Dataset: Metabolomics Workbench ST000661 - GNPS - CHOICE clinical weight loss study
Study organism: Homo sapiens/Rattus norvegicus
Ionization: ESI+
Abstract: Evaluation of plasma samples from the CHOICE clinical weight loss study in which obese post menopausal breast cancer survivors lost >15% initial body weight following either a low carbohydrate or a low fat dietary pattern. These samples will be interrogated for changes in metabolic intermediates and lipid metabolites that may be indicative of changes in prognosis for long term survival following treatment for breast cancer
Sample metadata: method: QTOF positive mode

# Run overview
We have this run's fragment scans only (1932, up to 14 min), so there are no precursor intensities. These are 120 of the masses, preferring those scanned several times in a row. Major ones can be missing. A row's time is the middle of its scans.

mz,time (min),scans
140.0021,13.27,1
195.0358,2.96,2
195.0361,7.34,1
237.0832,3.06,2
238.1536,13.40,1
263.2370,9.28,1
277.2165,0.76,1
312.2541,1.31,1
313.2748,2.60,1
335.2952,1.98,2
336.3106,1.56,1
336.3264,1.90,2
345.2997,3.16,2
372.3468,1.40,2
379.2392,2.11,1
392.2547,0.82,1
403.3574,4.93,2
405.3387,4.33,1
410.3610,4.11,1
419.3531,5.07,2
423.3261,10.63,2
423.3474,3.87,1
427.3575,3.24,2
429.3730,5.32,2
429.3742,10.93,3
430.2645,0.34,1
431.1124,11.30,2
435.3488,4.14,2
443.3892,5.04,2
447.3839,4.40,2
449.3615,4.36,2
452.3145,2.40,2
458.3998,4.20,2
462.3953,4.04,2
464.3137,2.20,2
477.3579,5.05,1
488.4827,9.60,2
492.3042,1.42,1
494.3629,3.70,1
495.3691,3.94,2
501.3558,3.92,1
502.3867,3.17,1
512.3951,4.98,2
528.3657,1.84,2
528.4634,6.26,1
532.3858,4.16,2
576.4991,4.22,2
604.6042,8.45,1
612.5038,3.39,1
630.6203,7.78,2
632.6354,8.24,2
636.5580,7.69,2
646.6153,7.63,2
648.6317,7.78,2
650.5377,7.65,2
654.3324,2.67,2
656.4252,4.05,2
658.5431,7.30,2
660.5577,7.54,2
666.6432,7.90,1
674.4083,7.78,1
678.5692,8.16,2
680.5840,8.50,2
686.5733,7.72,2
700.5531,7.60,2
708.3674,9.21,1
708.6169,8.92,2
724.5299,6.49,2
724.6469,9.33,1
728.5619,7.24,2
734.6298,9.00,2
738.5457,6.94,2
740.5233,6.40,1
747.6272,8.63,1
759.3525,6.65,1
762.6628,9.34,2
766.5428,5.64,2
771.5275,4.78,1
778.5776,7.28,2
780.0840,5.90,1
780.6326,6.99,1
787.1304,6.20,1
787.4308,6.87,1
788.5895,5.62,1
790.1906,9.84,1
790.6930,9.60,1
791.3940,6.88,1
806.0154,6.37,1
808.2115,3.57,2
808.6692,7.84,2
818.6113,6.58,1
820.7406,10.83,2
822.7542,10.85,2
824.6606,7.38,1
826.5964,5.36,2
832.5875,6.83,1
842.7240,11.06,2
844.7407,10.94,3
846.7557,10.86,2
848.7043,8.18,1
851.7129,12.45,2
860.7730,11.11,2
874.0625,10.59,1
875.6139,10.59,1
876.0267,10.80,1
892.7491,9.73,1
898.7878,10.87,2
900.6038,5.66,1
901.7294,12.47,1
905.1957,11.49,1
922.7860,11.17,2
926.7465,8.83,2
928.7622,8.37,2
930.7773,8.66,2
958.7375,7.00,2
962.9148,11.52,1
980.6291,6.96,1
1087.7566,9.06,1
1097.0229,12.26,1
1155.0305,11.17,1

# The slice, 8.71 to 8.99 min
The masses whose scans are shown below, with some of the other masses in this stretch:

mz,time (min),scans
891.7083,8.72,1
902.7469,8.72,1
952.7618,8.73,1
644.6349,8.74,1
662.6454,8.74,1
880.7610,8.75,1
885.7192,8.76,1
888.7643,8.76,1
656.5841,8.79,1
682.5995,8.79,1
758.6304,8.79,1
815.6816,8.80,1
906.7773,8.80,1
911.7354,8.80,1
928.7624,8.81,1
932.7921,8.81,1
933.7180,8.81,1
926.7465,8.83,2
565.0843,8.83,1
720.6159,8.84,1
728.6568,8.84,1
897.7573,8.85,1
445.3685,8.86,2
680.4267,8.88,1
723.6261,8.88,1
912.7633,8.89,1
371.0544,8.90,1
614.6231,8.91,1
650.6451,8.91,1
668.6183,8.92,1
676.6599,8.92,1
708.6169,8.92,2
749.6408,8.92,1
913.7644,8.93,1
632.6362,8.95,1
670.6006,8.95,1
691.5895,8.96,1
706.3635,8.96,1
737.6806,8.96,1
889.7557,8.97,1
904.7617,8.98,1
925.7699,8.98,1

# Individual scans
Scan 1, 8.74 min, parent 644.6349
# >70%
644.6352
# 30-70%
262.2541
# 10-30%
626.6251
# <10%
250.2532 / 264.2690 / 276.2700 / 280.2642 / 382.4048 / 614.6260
The ion is C43H82NO2+. Estimated probability 0.97.
Fragment ions:
- 250.2532 = C17H32N+
- 262.2541 = C18H32N+
- 264.2690 = C18H34N+
- 276.2700 = C19H34N+
- 280.2642 = C18H34NO+
- 614.6260 = C42H80NO+ (CH2O lost)
- 626.6251 = C43H80NO+ (H2O lost)
- 644.6352 = C43H82NO2+ (precursor)

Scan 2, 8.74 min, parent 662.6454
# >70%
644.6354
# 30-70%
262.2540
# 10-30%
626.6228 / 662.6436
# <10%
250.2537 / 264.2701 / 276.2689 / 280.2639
Likely formula C43H83NO3 ([M+H]+, ion C43H84NO3+). Estimated probability 0.98.
Fragment ions:
- 262.2540 = C18H32N+
- 280.2639 = C18H34NO+
- 626.6228 = C43H80NO+ (2 H2O lost)
- 644.6354 = C43H82NO2+ (H2O lost)
- 662.6436 = C43H84NO3+ (precursor)

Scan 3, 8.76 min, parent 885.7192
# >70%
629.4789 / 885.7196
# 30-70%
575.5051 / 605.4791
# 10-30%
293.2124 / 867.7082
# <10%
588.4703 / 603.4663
Tentative composition C53H98NaO8+.
Fragment ions:
- 293.2124 = C18H29O3+
- 629.4789 = C37H66NaO6+
- 867.7082 = C53H96NaO7+ (H2O lost)
- 885.7196 = C53H98NaO8+ (precursor)

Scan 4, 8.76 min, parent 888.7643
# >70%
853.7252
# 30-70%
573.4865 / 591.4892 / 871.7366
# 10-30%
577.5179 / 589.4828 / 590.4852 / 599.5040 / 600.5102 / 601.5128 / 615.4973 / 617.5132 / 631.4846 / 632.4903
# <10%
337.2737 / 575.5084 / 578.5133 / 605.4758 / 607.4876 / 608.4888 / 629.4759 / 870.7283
Losses from the precursor: NH3 to 871.7366, H2O + NH3 to 853.7252. Formula: undetermined. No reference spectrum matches.

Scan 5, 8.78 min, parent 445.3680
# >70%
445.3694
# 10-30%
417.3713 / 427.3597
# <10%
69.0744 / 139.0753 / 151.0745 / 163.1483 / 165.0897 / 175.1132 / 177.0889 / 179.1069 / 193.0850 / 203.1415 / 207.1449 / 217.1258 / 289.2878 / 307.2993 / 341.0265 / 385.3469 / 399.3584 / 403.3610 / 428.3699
Tentative composition C29H49O3+. This scan alone may not settle the call.

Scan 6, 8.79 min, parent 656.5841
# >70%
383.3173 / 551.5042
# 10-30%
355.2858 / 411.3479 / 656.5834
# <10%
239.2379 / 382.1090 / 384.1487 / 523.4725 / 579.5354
[M+NH4]+ of TG 36:0, C39H74O6 (rule-based lipid annotation).
Fragment ions:
- 239.2379 = C16H31O+
- 355.2858 = C21H39O4+
- 383.3173 = C23H43O4+
- 411.3479 = C25H47O4+
- 551.5042 = C35H67O4+ (C4H11NO2 lost)
- 579.5354 = C37H71O4+ (C2H7NO2 lost)
- 656.5834 = C39H78NO6+ (precursor)

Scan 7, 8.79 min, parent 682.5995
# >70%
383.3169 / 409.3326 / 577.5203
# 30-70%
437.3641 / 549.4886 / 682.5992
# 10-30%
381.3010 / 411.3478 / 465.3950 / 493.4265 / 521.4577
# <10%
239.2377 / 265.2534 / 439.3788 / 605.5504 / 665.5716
Level 3: TG 38:1 | C41H76O6 | [M+NH4]+. Sum composition; the individual chains are not resolved.
Fragment ions:
- 265.2534 = C18H33O+
- 381.3010 = C23H41O4+
- 383.3169 = C23H43O4+
- 409.3326 = C25H45O4+
- 411.3478 = C25H47O4+
- 437.3641 = C27H49O4+
- 439.3788 = C27H51O4+
- 465.3950 = C29H53O4+
- 493.4265 = C31H57O4+ (C10H23NO2 lost)
- 521.4577 = C33H61O4+ (C8H19NO2 lost)
- 549.4886 = C35H65O4+ (C6H15NO2 lost)
- 577.5203 = C37H69O4+ (C4H11NO2 lost)
- 605.5504 = C39H73O4+ (C2H7NO2 lost)
- 682.5992 = C41H80NO6+ (precursor)

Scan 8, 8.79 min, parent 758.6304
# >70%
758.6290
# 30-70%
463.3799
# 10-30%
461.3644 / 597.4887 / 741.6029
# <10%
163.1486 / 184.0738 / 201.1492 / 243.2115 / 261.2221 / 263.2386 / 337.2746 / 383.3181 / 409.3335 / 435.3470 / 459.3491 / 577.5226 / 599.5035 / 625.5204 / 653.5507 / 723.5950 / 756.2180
triacylglycerol; TG 44:5; C47H80O6; [M+NH4]+. Sum composition; the individual chains are not resolved.
Fragment ions:
- 201.1492 = C11H21O3+
- 243.2115 = C18H27+
- 261.2221 = C18H29O+
- 263.2386 = C18H31O+
- 337.2746 = C21H37O3+
- 383.3181 = C23H43O4+
- 409.3335 = C25H45O4+
- 435.3470 = C27H47O4+
- 461.3644 = C29H49O4+
- 463.3799 = C29H51O4+
- 597.4887 = C39H65O4+ (C8H19NO2 lost)
- 599.5035 = C39H67O4+ (C8H17NO2 lost)
- 625.5204 = C41H69O4+ (C6H15NO2 lost)
- 653.5507 = C43H73O4+ (C4H11NO2 lost)
- 723.5950 = C47H79O5+ (H2O + NH3 lost)
- 741.6029 = C47H81O6+ (NH3 lost)
- 758.6290 = C47H84NO6+ (precursor)

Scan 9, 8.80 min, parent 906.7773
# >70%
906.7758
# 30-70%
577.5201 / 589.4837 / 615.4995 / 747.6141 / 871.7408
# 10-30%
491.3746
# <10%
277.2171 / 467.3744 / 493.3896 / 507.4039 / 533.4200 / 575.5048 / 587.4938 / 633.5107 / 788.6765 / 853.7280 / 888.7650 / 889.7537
The ion is C55H104NO8+. Estimated probability 0.99. Likely class: Glycerolipids.
Fragment ions:
- 277.2171 = C18H29O2+
- 467.3744 = C28H51O5+
- 491.3746 = C30H51O5+
- 493.3896 = C30H53O5+
- 533.4200 = C33H57O5+
- 575.5048 = C37H67O4+
- 577.5201 = C37H69O4+
- 589.4837 = C37H65O5+
- 633.5107 = C39H69O6+
- 747.6141 = C46H83O7+ (C9H21NO lost)
- 788.6765 = C49H90NO6+ (C6H14O2 lost)
- 853.7280 = C55H97O6+ (2 H2O + NH3 lost)
- 871.7408 = C55H99O7+ (H2O + NH3 lost)
- 888.7650 = C55H102NO7+ (H2O lost)
- 906.7758 = C55H104NO8+ (precursor)

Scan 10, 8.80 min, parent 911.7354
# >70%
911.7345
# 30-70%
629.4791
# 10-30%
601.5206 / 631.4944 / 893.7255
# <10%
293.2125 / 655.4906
Tentative composition C57H99O8+.
Fragment ions:
- 293.2125 = C18H29O3+
- 601.5206 = C39H69O4+
- 629.4791 = C39H65O6+
- 631.4944 = C39H67O6+
- 893.7255 = C57H97O7+ (H2O lost)
- 911.7345 = C57H99O8+ (precursor)

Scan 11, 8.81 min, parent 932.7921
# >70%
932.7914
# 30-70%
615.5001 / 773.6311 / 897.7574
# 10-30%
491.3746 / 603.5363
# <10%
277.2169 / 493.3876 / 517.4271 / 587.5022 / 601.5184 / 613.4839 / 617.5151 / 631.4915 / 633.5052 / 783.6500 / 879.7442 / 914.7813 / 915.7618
C57H102O8, [M+NH4]+: TG 54:4;O2 or an isomer (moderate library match).
Fragment ions:
- 277.2169 = C18H29O2+
- 615.5001 = C39H67O5+
- 773.6311 = C48H85O7+ (C9H21NO lost)
- 897.7574 = C57H101O7+ (H2O + NH3 lost)
- 932.7914 = C57H106NO8+ (precursor)

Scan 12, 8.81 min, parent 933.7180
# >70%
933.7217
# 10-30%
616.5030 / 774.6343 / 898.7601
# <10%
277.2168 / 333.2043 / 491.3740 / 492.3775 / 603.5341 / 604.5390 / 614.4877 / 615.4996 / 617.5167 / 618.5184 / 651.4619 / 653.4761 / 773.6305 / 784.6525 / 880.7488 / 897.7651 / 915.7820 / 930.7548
The ion is C57H98NaO8+. Estimated probability 0.92. Likely class: Glycerolipids. Another ion of the same compound would help confirm this.
Fragment ions:
- 277.2168 = C18H29O2+
- 333.2043 = C18H30NaO4+
- 617.5167 = C39H69O5+
- 653.4761 = C39H66NaO6+
- 933.7217 = C57H98NaO8+ (precursor)

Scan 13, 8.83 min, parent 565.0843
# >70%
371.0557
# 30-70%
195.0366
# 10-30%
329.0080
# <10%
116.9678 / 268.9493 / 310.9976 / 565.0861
Candidate ion formulas, none certain: C27H22N2O8PS+, score 0.15. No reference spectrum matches.

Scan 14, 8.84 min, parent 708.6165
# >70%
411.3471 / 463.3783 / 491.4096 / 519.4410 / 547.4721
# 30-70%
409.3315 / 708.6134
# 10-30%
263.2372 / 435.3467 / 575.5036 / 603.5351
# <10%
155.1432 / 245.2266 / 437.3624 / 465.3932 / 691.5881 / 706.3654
[M+NH4]+ of TG 40:2, C43H78O6 (rule-based lipid annotation). Only the total of carbons and double bonds is known.
Fragment ions:
- 263.2372 = C18H31O+
- 409.3315 = C25H45O4+
- 411.3471 = C25H47O4+
- 435.3467 = C27H47O4+
- 437.3624 = C27H49O4+
- 463.3783 = C29H51O4+
- 465.3932 = C29H53O4+
- 491.4096 = C31H55O4+
- 519.4410 = C33H59O4+ (C10H23NO2 lost)
- 547.4721 = C35H63O4+ (C8H19NO2 lost)
- 575.5036 = C37H67O4+ (C6H15NO2 lost)
- 603.5351 = C39H71O4+ (C4H11NO2 lost)
- 691.5881 = C43H79O6+ (NH3 lost)
- 708.6134 = C43H82NO6+ (precursor)

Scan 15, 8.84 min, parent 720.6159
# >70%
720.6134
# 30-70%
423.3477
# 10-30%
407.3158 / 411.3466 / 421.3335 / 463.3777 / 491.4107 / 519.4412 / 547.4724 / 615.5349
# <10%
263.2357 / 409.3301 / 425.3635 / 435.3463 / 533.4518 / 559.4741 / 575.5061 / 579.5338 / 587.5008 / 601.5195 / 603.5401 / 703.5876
Lipid: TG 41:3 (C44H78O6, [M+NH4]+).
Fragment ions:
- 407.3158 = C25H43O4+
- 411.3466 = C25H47O4+
- 421.3335 = C26H45O4+
- 423.3477 = C26H47O4+
- 425.3635 = C26H49O4+
- 435.3463 = C27H47O4+
- 463.3777 = C29H51O4+
- 491.4107 = C31H55O4+
- 519.4412 = C33H59O4+
- 547.4724 = C35H63O4+ (C9H19NO2 lost)
- 559.4741 = C36H63O4+ (C8H19NO2 lost)
- 575.5061 = C37H67O4+ (C7H15NO2 lost)
- 579.5338 = C37H71O4+ (C7H11NO2 lost)
- 601.5195 = C39H69O4+ (C5H13NO2 lost)
- 603.5401 = C42H69NO+•
- 615.5349 = C40H71O4+ (C4H11NO2 lost)
- 703.5876 = C44H79O6+ (NH3 lost)
- 720.6134 = C44H82NO6+ (precursor)

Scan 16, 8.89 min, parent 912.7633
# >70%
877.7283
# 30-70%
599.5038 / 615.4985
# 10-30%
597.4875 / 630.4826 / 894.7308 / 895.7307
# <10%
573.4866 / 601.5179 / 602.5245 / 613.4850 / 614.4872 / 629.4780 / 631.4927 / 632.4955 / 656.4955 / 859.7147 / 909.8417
Tentative composition C57H102NO7+.
Fragment ions:
- 597.4875 = C39H65O4+
- 599.5038 = C39H67O4+
- 601.5179 = C39H69O4+
- 613.4850 = C39H65O5+
- 615.4985 = C39H67O5+
- 629.4780 = C39H65O6+
- 631.4927 = C39H67O6+
- 877.7283 = C57H97O6+ (H2O + NH3 lost)
- 894.7308 = C57H98O7+•

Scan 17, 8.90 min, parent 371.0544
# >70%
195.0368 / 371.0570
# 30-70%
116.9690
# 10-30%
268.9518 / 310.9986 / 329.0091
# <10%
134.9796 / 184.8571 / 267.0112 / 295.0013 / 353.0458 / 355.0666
Reads as metal adduct ion. Estimated probability 0.78.

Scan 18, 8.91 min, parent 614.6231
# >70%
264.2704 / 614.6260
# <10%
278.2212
Tentative composition C42H80NO+. Estimated probability 0.68.
Fragment ions:
- 264.2704 = C18H34N+
- 614.6260 = C42H80NO+ (precursor)

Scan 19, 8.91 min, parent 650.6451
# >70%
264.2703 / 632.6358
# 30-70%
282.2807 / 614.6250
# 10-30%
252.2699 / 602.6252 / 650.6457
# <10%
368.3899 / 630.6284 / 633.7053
Fragments are those of a ceramide. Mass fits Cer 18:1;O2/24:0, C42H83NO3, as [M+H]+.
Fragment ions:
- 252.2699 = C17H34N+
- 264.2703 = C18H34N+
- 282.2807 = C18H36NO+
- 368.3899 = C24H50NO+
- 602.6252 = C41H80NO+ (CH4O2 lost)
- 614.6250 = C42H80NO+ (2 H2O lost)
- 632.6358 = C42H82NO2+ (H2O lost)
- 650.6457 = C42H84NO3+ (precursor)

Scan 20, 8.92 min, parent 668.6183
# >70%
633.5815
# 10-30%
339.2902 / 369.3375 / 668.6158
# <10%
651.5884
The fragments point to diacylglycerol: DG 18:1_20:0, C41H78O5, [M+NH4]+.
Fragment ions:
- 339.2902 = C21H39O3+
- 369.3375 = C23H45O3+
- 633.5815 = C41H77O4+ (H2O + NH3 lost)
- 668.6158 = C41H82NO5+ (precursor)

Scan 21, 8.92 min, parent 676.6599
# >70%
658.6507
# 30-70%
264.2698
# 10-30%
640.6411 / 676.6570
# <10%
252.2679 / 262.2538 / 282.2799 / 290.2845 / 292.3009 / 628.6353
Cer 18:1;O2/26:1, C44H85NO3, [M+H]+; ceramide by its class-specific fragments. Double-bond positions are not determined.
Fragment ions:
- 262.2538 = C18H32N+
- 264.2698 = C18H34N+
- 282.2799 = C18H36NO+
- 290.2845 = C20H36N+
- 292.3009 = C20H38N+
- 640.6411 = C44H82NO+ (2 H2O lost)
- 658.6507 = C44H84NO2+ (H2O lost)
- 676.6570 = C44H86NO3+ (precursor)

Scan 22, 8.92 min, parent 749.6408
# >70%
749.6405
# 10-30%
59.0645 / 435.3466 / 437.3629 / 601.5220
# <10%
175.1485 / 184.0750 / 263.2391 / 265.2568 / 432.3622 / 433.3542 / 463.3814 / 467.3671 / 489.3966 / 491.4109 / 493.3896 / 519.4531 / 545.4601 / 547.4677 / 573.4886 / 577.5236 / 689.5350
Candidate ion formulas, none certain: C45H85N2O6+, score 0.10. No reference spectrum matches.

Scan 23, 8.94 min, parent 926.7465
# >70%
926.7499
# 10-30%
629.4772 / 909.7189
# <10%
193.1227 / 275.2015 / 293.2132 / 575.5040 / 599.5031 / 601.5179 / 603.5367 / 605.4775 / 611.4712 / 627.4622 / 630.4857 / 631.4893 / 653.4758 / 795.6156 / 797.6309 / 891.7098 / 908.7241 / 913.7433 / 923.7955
The ion is C55H101NNaO8+. Another ion of the same compound would help confirm this. Estimated probability 0.94.
Fragment ions:
- 193.1227 = C12H17O2+
- 275.2015 = C18H27O2+
- 293.2132 = C18H29O3+
- 627.4622 = C37H64NaO6+
- 653.4758 = C39H66NaO6+
- 795.6156 = C48H84NaO7+ (C7H17NO lost)
- 797.6309 = C48H86NaO7+ (C7H15NO lost)
- 909.7189 = C55H98NaO8+ (NH3 lost)
- 926.7499 = C55H101NNaO8+ (precursor)

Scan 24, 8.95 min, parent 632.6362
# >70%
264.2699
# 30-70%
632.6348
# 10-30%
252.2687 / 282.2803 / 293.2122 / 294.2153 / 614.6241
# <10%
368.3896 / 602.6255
Appears at about the same time as scan 19, and together they fit one molecule, C42H83NO3, as [M+H]+ there and [M+H-H2O]+ here. So this ion is probably C42H82NO2+.
Fragment ions:
- 252.2687 = C17H34N+
- 264.2699 = C18H34N+
- 282.2803 = C18H36NO+
- 602.6255 = C41H80NO+ (CH2O lost)
- 614.6241 = C42H80NO+ (H2O lost)
- 632.6348 = C42H82NO2+ (precursor)

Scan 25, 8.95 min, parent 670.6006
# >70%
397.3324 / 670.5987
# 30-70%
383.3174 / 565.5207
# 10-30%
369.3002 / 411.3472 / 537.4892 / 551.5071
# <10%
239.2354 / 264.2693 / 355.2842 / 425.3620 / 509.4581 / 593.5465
Lipid: TG 37:0 (C40H76O6, [M+NH4]+). Sum composition; the individual chains are not resolved.
Fragment ions:
- 264.2693 = C18H34N+
- 369.3002 = C22H41O4+
- 383.3174 = C23H43O4+
- 397.3324 = C24H45O4+
- 411.3472 = C25H47O4+
- 425.3620 = C26H49O4+
- 509.4581 = C32H61O4+ (C8H19NO2 lost)
- 537.4892 = C34H65O4+ (C6H15NO2 lost)
- 565.5207 = C36H69O4+ (C4H11NO2 lost)
- 670.5987 = C40H80NO6+ (precursor)

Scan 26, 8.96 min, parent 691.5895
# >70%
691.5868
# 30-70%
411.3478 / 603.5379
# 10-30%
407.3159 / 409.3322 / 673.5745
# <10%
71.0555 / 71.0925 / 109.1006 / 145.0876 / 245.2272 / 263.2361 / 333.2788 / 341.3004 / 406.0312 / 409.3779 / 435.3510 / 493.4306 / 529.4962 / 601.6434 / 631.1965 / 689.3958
Elutes with scan 14, and the two masses fit one molecule, C43H78O6, as [M+NH4]+ there and [M+H]+ here. That would make the ion C43H79O6+.
Fragment ions:
- 109.1006 = C8H13+
- 245.2272 = C18H29+
- 333.2788 = C22H37O2+
- 407.3159 = C25H43O4+
- 409.3322 = C25H45O4+
- 411.3478 = C25H47O4+
- 603.5379 = C39H71O4+ (C4H8O2 lost)
- 691.5868 = C43H79O6+ (precursor)

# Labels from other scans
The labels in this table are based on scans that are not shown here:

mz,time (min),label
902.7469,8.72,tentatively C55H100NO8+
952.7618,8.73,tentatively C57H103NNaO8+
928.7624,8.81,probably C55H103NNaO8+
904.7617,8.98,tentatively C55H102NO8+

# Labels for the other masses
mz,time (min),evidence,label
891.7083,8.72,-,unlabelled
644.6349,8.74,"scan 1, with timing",probably [M+H-H2O]+ of the molecule that gives 662.6454 (C43H83NO3)
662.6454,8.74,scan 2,probably C43H83NO3 [M+H]+
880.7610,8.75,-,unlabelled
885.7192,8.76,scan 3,tentatively C53H98NaO8+
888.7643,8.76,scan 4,unlabelled
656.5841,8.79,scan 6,"TG 36:0, C39H74O6 [M+NH4]+"
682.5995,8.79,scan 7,"TG 38:1, C41H76O6 [M+NH4]+"
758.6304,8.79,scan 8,"TG 44:5, C47H80O6 [M+NH4]+"
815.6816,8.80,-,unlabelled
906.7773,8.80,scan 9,C55H104NO8+
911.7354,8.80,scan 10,tentatively C57H99O8+
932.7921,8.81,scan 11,"tentatively TG 54:4;O2 or an isomer, C57H102O8 [M+NH4]+"
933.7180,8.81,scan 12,probably C57H98NaO8+
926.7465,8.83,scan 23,probably C55H101NNaO8+
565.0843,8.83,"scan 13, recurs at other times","unlabelled (perhaps background, or a peak's tail)"
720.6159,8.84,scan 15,"TG 41:3, C44H78O6 [M+NH4]+"
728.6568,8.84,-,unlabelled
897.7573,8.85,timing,probably [M+H-H2O]+ of the molecule that gives 932.7921 (tentatively TG 54:4;O2 or an isomer)
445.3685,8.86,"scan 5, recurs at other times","tentatively C29H49O3+ (perhaps background, or a peak's tail)"
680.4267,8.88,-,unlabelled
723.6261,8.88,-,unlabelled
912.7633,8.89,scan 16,tentatively C57H102NO7+
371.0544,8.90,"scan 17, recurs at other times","probably a metal adduct ion (perhaps background, or a peak's tail)"
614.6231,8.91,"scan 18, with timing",probably [M+H-2H2O]+ of the molecule that gives 650.6451 (Cer 18:1;O2/24:0)
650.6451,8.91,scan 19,"Cer 18:1;O2/24:0, C42H83NO3 [M+H]+"
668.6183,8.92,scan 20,"DG 18:1_20:0, C41H78O5 [M+NH4]+"
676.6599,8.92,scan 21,"Cer 18:1;O2/26:1, C44H85NO3 [M+H]+"
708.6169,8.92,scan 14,"TG 40:2, C43H78O6 [M+NH4]+"
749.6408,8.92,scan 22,unlabelled
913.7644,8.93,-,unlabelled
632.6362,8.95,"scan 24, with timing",probably [M+H-H2O]+ of the molecule that gives 650.6451 (Cer 18:1;O2/24:0)
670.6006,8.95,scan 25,"TG 37:0, C40H76O6 [M+NH4]+"
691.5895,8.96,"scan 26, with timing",probably [M+H]+ of the molecule that gives 708.6169 (TG 40:2)
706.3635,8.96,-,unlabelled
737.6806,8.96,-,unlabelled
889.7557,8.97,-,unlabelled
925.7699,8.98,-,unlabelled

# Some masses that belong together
- At 8.74 min, 2 masses probably come from one molecule, C43H83NO3: 662.6454 [M+H]+ and 644.6349 [M+H-H2O]+.
- At 8.81 min, 2 masses probably come from one molecule, tentatively TG 54:4;O2 or an isomer (C57H102O8): 932.7921 [M+NH4]+ and 897.7573 [M+H-H2O]+.
- At 8.91 min, 3 masses probably come from one molecule, Cer 18:1;O2/24:0 (C42H83NO3): 650.6451 [M+H]+, 632.6362 [M+H-H2O]+ and 614.6231 [M+H-2H2O]+.
- At 8.92 min, 2 masses probably come from one molecule, TG 40:2 (C43H78O6): 708.6169 [M+NH4]+ and 691.5895 [M+H]+.